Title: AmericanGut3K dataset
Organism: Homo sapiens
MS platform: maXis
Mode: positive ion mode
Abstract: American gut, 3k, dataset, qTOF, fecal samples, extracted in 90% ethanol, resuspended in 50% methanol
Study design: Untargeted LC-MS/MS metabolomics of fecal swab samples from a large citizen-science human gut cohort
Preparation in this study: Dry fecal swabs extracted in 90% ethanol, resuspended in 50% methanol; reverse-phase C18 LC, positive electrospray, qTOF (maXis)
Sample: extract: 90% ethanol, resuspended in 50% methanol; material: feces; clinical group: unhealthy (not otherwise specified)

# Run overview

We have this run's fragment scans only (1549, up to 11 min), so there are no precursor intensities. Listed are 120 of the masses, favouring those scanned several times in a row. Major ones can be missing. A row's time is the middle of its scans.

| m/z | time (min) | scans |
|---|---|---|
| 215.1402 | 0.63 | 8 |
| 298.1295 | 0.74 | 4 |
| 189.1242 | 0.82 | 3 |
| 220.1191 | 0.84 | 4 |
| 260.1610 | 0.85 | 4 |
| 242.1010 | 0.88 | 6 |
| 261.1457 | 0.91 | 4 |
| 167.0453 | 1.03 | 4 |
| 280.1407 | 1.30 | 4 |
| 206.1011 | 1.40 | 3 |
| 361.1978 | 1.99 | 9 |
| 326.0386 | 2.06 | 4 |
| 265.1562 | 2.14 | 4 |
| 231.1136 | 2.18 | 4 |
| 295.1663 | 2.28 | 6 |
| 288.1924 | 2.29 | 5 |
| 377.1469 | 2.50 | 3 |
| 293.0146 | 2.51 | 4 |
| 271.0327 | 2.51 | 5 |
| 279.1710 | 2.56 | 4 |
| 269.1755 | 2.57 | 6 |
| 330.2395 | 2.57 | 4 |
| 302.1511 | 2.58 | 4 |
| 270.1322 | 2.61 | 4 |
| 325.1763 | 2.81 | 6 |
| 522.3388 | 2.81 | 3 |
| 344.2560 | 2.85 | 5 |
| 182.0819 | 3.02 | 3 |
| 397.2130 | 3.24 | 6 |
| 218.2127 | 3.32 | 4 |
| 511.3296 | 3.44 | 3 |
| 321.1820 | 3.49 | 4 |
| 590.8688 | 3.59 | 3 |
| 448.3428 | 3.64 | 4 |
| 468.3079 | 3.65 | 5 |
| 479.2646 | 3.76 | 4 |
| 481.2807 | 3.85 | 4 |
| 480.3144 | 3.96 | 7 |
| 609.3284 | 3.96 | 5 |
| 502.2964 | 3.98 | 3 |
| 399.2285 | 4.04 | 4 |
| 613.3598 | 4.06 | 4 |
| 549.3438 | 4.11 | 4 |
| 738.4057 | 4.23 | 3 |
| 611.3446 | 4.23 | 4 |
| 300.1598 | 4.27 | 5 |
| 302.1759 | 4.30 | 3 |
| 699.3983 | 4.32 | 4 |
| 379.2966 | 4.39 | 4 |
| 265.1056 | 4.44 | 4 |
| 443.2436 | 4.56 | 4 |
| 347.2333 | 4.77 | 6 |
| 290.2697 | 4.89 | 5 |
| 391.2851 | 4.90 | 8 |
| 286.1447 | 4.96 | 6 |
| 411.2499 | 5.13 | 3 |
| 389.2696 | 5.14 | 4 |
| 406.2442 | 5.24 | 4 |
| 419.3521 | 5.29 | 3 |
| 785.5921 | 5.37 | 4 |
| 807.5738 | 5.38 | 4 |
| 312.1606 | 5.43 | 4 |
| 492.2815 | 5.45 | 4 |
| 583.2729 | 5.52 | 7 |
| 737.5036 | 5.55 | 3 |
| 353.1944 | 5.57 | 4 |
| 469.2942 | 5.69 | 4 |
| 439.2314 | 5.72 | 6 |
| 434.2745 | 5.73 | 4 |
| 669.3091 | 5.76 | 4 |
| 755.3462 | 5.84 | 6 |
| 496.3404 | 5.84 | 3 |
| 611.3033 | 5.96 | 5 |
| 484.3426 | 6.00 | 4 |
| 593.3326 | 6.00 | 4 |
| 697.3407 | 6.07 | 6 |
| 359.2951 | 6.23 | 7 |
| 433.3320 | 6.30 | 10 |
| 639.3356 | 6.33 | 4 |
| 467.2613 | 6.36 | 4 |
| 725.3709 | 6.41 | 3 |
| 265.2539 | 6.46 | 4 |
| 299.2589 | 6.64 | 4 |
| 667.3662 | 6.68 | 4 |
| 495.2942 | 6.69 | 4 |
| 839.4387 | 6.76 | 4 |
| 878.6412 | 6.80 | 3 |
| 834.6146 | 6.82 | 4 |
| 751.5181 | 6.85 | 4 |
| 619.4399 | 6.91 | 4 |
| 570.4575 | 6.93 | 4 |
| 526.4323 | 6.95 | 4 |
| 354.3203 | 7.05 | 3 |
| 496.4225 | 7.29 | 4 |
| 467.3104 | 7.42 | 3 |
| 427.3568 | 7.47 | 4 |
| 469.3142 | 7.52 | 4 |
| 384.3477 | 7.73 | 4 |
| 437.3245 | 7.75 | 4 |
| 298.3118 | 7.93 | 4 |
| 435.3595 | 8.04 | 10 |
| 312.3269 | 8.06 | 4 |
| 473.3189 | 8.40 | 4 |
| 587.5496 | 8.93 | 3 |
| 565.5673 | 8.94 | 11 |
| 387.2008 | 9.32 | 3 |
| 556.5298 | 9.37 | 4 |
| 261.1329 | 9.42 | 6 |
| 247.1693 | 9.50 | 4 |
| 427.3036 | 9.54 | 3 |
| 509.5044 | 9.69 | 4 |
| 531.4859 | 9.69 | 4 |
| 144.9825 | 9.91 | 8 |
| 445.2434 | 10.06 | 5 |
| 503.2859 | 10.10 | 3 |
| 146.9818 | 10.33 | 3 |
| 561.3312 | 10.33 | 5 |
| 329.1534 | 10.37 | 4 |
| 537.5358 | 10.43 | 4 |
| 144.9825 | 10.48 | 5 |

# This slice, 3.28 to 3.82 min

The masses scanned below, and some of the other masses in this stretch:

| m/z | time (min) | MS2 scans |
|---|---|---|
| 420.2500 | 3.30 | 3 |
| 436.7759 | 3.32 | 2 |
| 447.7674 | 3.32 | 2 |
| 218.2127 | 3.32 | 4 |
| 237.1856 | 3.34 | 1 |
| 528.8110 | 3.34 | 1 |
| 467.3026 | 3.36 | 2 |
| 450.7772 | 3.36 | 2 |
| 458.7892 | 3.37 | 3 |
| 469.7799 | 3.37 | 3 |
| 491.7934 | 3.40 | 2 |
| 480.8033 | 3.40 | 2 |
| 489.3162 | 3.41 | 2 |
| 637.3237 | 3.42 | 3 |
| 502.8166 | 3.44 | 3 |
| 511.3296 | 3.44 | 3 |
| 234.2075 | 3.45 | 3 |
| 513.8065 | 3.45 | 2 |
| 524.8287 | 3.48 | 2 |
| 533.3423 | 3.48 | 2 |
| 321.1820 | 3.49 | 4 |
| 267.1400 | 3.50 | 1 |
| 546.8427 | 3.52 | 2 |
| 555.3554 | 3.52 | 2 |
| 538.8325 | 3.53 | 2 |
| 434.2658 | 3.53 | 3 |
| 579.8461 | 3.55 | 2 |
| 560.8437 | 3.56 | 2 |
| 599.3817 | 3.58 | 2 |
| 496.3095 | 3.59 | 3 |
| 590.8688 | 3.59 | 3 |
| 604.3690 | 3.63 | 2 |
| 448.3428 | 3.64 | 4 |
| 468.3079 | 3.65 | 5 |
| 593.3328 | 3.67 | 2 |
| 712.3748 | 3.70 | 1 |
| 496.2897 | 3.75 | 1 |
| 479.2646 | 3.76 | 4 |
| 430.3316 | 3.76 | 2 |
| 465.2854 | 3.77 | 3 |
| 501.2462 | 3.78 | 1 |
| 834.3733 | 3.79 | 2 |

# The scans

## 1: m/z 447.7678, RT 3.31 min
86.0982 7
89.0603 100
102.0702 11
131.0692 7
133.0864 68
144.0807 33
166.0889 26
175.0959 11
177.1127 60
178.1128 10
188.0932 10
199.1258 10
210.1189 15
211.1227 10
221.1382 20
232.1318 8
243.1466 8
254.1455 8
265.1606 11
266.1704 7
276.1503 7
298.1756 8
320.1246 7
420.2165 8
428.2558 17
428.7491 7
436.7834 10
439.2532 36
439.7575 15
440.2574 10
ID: Fragments with one fitting formula: 144.0807 C10H10N+, 133.0864 C6H13O3+, 89.0603 C4H9O2+. Often a marker: 133.0864 (polyethylene glycol unit), 89.0603 (polyethylene glycol unit); isomers are possible. No confident formula. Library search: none.

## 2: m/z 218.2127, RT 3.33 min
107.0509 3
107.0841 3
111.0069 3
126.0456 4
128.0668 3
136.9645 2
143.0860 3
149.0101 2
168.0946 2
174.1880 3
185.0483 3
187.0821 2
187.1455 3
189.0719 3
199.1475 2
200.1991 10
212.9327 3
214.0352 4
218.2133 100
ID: No confident formula. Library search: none.

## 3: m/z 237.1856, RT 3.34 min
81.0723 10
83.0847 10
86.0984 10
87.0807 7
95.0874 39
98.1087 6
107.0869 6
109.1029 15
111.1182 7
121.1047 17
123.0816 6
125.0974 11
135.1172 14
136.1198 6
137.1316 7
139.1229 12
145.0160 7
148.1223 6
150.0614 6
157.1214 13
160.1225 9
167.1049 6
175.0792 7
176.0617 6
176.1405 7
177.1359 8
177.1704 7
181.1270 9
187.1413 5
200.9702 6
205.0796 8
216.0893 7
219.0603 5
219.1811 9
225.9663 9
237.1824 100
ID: Fragments with one fitting formula: 137.1316 C10H17+, 135.1172 C10H15+, 87.0807 C5H11O+, 83.0847 C6H11+. No confident formula. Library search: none.

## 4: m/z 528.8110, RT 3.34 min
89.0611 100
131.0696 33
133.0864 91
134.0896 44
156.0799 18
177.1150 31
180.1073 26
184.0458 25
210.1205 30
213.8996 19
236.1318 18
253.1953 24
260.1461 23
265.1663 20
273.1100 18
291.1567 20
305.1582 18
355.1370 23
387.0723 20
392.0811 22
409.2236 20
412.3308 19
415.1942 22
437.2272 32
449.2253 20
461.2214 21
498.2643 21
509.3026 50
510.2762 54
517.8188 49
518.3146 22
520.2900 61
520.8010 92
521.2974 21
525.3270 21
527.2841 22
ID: Fragments with one fitting formula: 156.0799 C11H10N+, 133.0864 C6H13O3+. Often a marker: 133.0864 (polyethylene glycol unit); isomers are possible. No confident formula. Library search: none.

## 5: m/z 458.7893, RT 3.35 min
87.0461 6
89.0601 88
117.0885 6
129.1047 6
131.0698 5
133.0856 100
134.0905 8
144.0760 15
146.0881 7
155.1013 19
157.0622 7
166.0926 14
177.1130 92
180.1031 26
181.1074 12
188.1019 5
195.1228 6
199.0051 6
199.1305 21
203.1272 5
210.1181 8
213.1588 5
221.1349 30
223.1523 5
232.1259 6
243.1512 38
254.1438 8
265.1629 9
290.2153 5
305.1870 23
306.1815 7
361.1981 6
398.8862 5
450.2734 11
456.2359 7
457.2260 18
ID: Fragments with one fitting formula: 144.0760 C5H10N3O2+, 89.0601 C4H9O2+. Often a marker: 89.0601 (polyethylene glycol unit); isomers are possible. No confident formula. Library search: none.

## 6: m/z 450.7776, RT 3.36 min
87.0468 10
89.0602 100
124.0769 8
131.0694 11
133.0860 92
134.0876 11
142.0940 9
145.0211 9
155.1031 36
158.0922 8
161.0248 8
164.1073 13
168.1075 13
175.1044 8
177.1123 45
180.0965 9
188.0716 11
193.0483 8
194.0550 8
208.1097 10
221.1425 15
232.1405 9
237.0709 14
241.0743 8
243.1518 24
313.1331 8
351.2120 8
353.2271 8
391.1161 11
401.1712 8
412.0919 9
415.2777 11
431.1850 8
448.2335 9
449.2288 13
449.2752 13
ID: Fragments with one fitting formula: 164.1073 C10H14NO+, 133.0860 C6H13O3+, 89.0602 C4H9O2+. Often a marker: 133.0860 (polyethylene glycol unit), 89.0602 (polyethylene glycol unit); isomers are possible. No confident formula. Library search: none.

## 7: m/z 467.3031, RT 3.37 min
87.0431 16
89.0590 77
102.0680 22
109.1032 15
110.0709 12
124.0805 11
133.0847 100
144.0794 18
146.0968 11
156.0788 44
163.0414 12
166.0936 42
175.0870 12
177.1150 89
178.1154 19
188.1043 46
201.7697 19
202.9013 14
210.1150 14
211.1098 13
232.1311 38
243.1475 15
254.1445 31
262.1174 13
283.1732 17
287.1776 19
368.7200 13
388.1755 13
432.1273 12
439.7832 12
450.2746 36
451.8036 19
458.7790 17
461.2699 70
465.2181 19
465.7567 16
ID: Best ion formula, uncertain: C26H43O7+. This scan alone may not settle the call. Some main peaks are unassigned, so the spectrum may be mixed.

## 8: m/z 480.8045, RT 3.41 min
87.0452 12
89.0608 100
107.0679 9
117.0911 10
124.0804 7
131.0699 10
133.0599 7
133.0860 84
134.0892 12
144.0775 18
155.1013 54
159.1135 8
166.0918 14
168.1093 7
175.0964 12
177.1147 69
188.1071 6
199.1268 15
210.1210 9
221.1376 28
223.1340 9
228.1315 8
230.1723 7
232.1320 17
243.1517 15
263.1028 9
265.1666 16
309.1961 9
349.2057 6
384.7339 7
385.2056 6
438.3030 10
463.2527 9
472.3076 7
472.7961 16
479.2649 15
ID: Fragments with one fitting formula: 133.0860 C6H13O3+, 117.0911 C6H13O2+. Often a marker: 133.0860 (polyethylene glycol unit); isomers are possible. No confident formula. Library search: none.

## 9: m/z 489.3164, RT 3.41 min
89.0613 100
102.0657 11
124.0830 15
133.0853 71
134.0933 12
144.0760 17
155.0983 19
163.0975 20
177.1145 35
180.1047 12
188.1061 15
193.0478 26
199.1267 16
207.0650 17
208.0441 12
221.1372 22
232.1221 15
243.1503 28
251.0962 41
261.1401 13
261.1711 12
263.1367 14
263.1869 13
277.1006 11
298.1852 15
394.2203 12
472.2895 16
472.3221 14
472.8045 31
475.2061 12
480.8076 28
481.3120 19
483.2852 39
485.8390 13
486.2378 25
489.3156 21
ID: Precursor loses NH3 to 472.2895. Fragments with one fitting formula: 144.0760 C5H10N3O2+, 102.0657 C3H8N3O+. No confident formula. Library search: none.

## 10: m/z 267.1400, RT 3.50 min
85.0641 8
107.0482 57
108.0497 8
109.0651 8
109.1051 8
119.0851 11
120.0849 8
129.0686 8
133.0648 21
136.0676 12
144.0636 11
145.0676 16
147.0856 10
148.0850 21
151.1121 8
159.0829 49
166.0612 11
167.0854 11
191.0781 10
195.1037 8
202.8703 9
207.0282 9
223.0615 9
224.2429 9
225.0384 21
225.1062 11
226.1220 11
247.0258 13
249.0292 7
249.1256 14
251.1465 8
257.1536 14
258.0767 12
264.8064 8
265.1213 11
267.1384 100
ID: Fragments with one fitting formula: 151.1121 C10H15O+, 119.0851 C9H11+, 109.0651 C7H9O+. No confident formula. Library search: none.

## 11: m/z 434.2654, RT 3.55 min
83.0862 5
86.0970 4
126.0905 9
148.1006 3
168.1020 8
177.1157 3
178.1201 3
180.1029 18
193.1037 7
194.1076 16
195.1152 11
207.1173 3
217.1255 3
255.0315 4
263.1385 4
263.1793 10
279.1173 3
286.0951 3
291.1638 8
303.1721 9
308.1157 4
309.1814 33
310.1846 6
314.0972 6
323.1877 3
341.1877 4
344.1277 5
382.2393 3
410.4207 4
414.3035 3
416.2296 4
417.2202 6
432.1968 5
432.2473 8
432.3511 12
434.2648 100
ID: Best ion formula, uncertain: C23H36N3O5+. This scan alone may not settle the call. Estimated probability 0.79.
Peak assignments: 434.2648: precursor; 416.2296: C23H32N2O5+•; 323.1877: C21H25NO2+•; 309.1814: C16H25N2O4+; 263.1793: C20H23+; 263.1385: C14H19N2O3+; 207.1173: C16H15+; 195.1152: C15H15+; 194.1076: C15H14+•; 168.1020: C9H14NO2+; 126.0905: C7H12NO+; 86.0970: C5H12N+; 83.0862: C6H11+
Ranked candidates for C23H35N3O5 [M+H]+: 0.08 COCCOc1ccc(C(=O)NC2CN(C(=O)NC3CCCCC3)CCCC2O)cc1; 0.03 Methyl N-formylnorleucylleucylphenylalaninate, CCCCC(NC=O)C(=O)NC(CC(C)C)C(=O)NC(Cc1ccccc1)C(=O)OC; 0.89 something else

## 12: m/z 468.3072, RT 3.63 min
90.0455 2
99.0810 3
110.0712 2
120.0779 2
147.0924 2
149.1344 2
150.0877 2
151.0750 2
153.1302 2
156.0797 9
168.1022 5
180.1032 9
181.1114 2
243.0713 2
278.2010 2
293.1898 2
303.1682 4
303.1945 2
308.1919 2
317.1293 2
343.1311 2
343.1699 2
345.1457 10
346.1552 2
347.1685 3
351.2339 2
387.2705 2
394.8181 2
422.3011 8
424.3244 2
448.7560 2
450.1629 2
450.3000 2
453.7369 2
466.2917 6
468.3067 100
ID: Best ion formula, uncertain: C24H42N3O6+. This scan alone may not settle the call.

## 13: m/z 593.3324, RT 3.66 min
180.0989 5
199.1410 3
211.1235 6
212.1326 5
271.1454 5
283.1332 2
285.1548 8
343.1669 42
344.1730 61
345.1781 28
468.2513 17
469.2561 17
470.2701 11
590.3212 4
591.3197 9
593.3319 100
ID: Likely formula C33H44N4O6 ([M+H]+, ion C33H45N4O6+). Estimated probability 0.84. Class: Tetrapyrroles and derivatives.
Peak assignments: 593.3319: precursor; 470.2701: C31H36NO3+; 469.2561: C28H37O6+; 285.1548: C12H21N4O4+; 283.1332: C18H19O3+; 211.1235: C14H15N2+
Ranked candidates for C33H44N4O6 [M+H]+: 0.12 CCC1=C(C)C(=O)NC1CC1=NC(=Cc2[nH]c(CC3NC(=O)C(CC)C3C)c(C)c2CCC(=O)O)C(CCC(=O)O)=C1C (in silico); 0.04 CCC=C(C)C(Cc1[nH]c(C=C2N=C(CC3NC(=O)C(C)=C3CC)C(C)=C2CCC(=O)O)c(CCC(=O)O)c1C)NC=O; 0.84 something else

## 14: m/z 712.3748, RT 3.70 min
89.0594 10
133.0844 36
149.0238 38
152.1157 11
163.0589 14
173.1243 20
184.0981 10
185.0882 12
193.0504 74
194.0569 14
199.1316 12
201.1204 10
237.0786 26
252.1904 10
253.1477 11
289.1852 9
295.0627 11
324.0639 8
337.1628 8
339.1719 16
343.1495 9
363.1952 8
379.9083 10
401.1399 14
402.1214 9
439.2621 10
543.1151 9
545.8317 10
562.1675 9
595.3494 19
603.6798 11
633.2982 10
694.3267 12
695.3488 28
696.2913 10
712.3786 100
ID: Best ion formula, uncertain: C32H58NO16+. This scan alone may not settle the call. Estimated probability 0.76.
Peak assignments: 712.3786: precursor; 695.3488: C32H55O16+; 633.2982: C29H47NO14+•; 402.1214: C13H24NO13+; 363.1952: C24H27O3+; 343.1495: C27H19+; 339.1719: C25H23O+; 337.1628: C18H25O6+; 237.0786: C15H11NO2+•; 199.1316: C11H19O3+; 194.0569: C10H10O4+•; 193.0504: C10H9O4+; 163.0589: C6H11O5+; 149.0238: C8H5O3+; 89.0594: C4H9O2+

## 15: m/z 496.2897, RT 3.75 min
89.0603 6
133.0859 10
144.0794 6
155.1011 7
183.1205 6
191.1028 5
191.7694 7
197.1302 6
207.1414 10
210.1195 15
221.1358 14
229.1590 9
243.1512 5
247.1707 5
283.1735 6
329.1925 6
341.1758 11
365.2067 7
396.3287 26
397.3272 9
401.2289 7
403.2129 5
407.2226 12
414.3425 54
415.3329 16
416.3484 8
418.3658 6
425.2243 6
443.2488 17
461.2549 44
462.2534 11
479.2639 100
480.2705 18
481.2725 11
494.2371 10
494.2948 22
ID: Best ion formula, uncertain: C26H42NO8+. Estimated probability 0.60.
Peak assignments: 480.2705: C26H40O8+•; 479.2639: C26H39O8+; 461.2549: C26H37O7+; 443.2488: C22H37NO8+•; 407.2226: C26H31O4+; 403.2129: C23H31O6+; 401.2289: C24H33O5+; 283.1735: C12H27O7+; 229.1590: C16H21O+; 133.0859: C6H13O3+; 89.0603: C4H9O2+

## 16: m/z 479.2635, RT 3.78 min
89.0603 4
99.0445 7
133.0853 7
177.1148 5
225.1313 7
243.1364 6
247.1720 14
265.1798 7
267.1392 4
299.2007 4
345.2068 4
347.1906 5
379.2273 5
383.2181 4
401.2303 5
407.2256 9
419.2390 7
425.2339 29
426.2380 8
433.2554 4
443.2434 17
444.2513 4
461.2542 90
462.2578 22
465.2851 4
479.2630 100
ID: Likely formula C26H38O8 ([M+H]+, ion C26H39O8+). Estimated probability 0.87.
Peak assignments: 479.2630: precursor; 461.2542: C26H37O7+; 443.2434: C26H35O6+; 433.2554: C25H37O6+; 425.2339: C26H33O5+; 401.2303: C24H33O5+; 379.2273: C25H31O3+; 345.2068: C21H29O4+; 299.2007: C20H27O2+; 265.1798: C16H25O3+; 243.1364: C16H19O2+; 133.0853: C6H13O3+; 99.0445: C5H7O2+; 89.0603: C4H9O2+

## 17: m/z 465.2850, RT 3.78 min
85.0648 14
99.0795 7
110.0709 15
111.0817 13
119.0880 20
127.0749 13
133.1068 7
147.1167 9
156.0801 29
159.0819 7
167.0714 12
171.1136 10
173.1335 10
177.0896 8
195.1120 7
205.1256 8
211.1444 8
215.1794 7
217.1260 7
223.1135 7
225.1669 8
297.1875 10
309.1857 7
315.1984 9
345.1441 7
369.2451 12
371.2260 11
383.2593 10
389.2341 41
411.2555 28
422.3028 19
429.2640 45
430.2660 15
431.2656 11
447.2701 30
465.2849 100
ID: Best ion formula, uncertain: C26H41O7+. This scan alone may not settle the call.

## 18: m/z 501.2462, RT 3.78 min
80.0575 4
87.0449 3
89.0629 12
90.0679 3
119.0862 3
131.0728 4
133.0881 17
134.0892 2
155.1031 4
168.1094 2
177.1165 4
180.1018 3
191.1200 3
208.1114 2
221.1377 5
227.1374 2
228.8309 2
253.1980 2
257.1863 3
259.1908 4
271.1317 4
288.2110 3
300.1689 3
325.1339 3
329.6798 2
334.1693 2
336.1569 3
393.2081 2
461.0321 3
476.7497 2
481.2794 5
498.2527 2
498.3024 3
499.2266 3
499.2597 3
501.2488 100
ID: Elutes with scan 16, and the two masses fit one molecule, C26H38O8, as [M+H]+ there and [M+Na]+ here. From this scan alone: Fragments with one fitting formula: 119.0862 C9H11+, 87.0449 C4H7O2+. No confident formula. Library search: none.

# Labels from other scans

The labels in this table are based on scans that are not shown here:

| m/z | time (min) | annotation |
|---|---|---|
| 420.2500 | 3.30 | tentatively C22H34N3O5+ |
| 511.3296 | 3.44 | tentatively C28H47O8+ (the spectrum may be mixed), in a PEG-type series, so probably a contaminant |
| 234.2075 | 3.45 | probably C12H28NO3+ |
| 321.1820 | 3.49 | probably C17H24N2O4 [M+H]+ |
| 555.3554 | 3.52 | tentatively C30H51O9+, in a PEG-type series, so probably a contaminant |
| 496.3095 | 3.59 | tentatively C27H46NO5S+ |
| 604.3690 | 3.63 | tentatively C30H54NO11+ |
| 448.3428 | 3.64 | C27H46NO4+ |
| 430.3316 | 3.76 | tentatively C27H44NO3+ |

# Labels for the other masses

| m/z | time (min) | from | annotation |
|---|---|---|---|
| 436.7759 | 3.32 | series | probably an ethoxylated polymer, one of a series 44.026 Da apart in neutral mass |
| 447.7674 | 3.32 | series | probably an ethoxylated polymer, one of a series 44.026 Da apart in neutral mass |
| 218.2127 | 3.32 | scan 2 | unknown |
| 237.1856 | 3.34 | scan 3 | unknown |
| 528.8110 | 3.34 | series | probably an ethoxylated polymer, one of a series 44.026 Da apart in neutral mass |
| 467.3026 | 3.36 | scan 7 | tentatively C26H43O7+ (the spectrum may be mixed), in a PEG-type series, so probably a contaminant |
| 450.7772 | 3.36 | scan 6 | unknown |
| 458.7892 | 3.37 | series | probably an ethoxylated polymer, one of a series 44.026 Da apart in neutral mass |
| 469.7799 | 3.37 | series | probably an ethoxylated polymer, one of a series 44.026 Da apart in neutral mass |
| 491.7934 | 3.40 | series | probably an ethoxylated polymer, one of a series 44.026 Da apart in neutral mass |
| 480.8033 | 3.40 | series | probably an ethoxylated polymer, one of a series 44.026 Da apart in neutral mass |
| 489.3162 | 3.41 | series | probably an ethoxylated polymer, one of a series 44.026 Da apart in neutral mass |
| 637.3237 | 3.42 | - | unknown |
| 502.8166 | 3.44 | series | probably an ethoxylated polymer, one of a series 44.026 Da apart in neutral mass |
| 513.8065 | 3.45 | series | probably an ethoxylated polymer, one of a series 44.026 Da apart in neutral mass |
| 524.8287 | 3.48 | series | probably an ethoxylated polymer, one of a series 44.026 Da apart in neutral mass |
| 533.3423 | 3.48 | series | probably an ethoxylated polymer, one of a series 44.026 Da apart in neutral mass |
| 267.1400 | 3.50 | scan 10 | unknown |
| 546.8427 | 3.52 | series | probably an ethoxylated polymer, one of a series 44.026 Da apart in neutral mass |
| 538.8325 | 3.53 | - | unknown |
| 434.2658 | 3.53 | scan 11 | tentatively C23H36N3O5+ |
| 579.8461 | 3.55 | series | probably an ethoxylated polymer, one of a series 44.026 Da apart in neutral mass |
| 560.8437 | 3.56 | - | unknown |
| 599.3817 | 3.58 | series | probably an ethoxylated polymer, one of a series 44.026 Da apart in neutral mass |
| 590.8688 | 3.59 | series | probably an ethoxylated polymer, one of a series 44.026 Da apart in neutral mass |
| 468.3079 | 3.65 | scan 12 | tentatively C24H42N3O6+ |
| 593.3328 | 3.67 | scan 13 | probably C33H44N4O6 [M+H]+ |
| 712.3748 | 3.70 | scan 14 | tentatively C32H58NO16+ |
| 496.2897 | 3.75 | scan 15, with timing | probably [M+NH4]+ of the molecule that gives 479.2646 (C26H38O8) |
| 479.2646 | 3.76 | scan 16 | probably C26H38O8 [M+H]+ |
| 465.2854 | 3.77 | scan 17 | tentatively C26H41O7+ |
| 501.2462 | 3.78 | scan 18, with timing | probably [M+Na]+ of the molecule that gives 479.2646 (C26H38O8) |
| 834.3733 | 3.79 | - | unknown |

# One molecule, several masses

- At 3.76 min, 3 masses probably come from one molecule, C26H38O8: 479.2646 [M+H]+, 501.2462 [M+Na]+ and 496.2897 [M+NH4]+.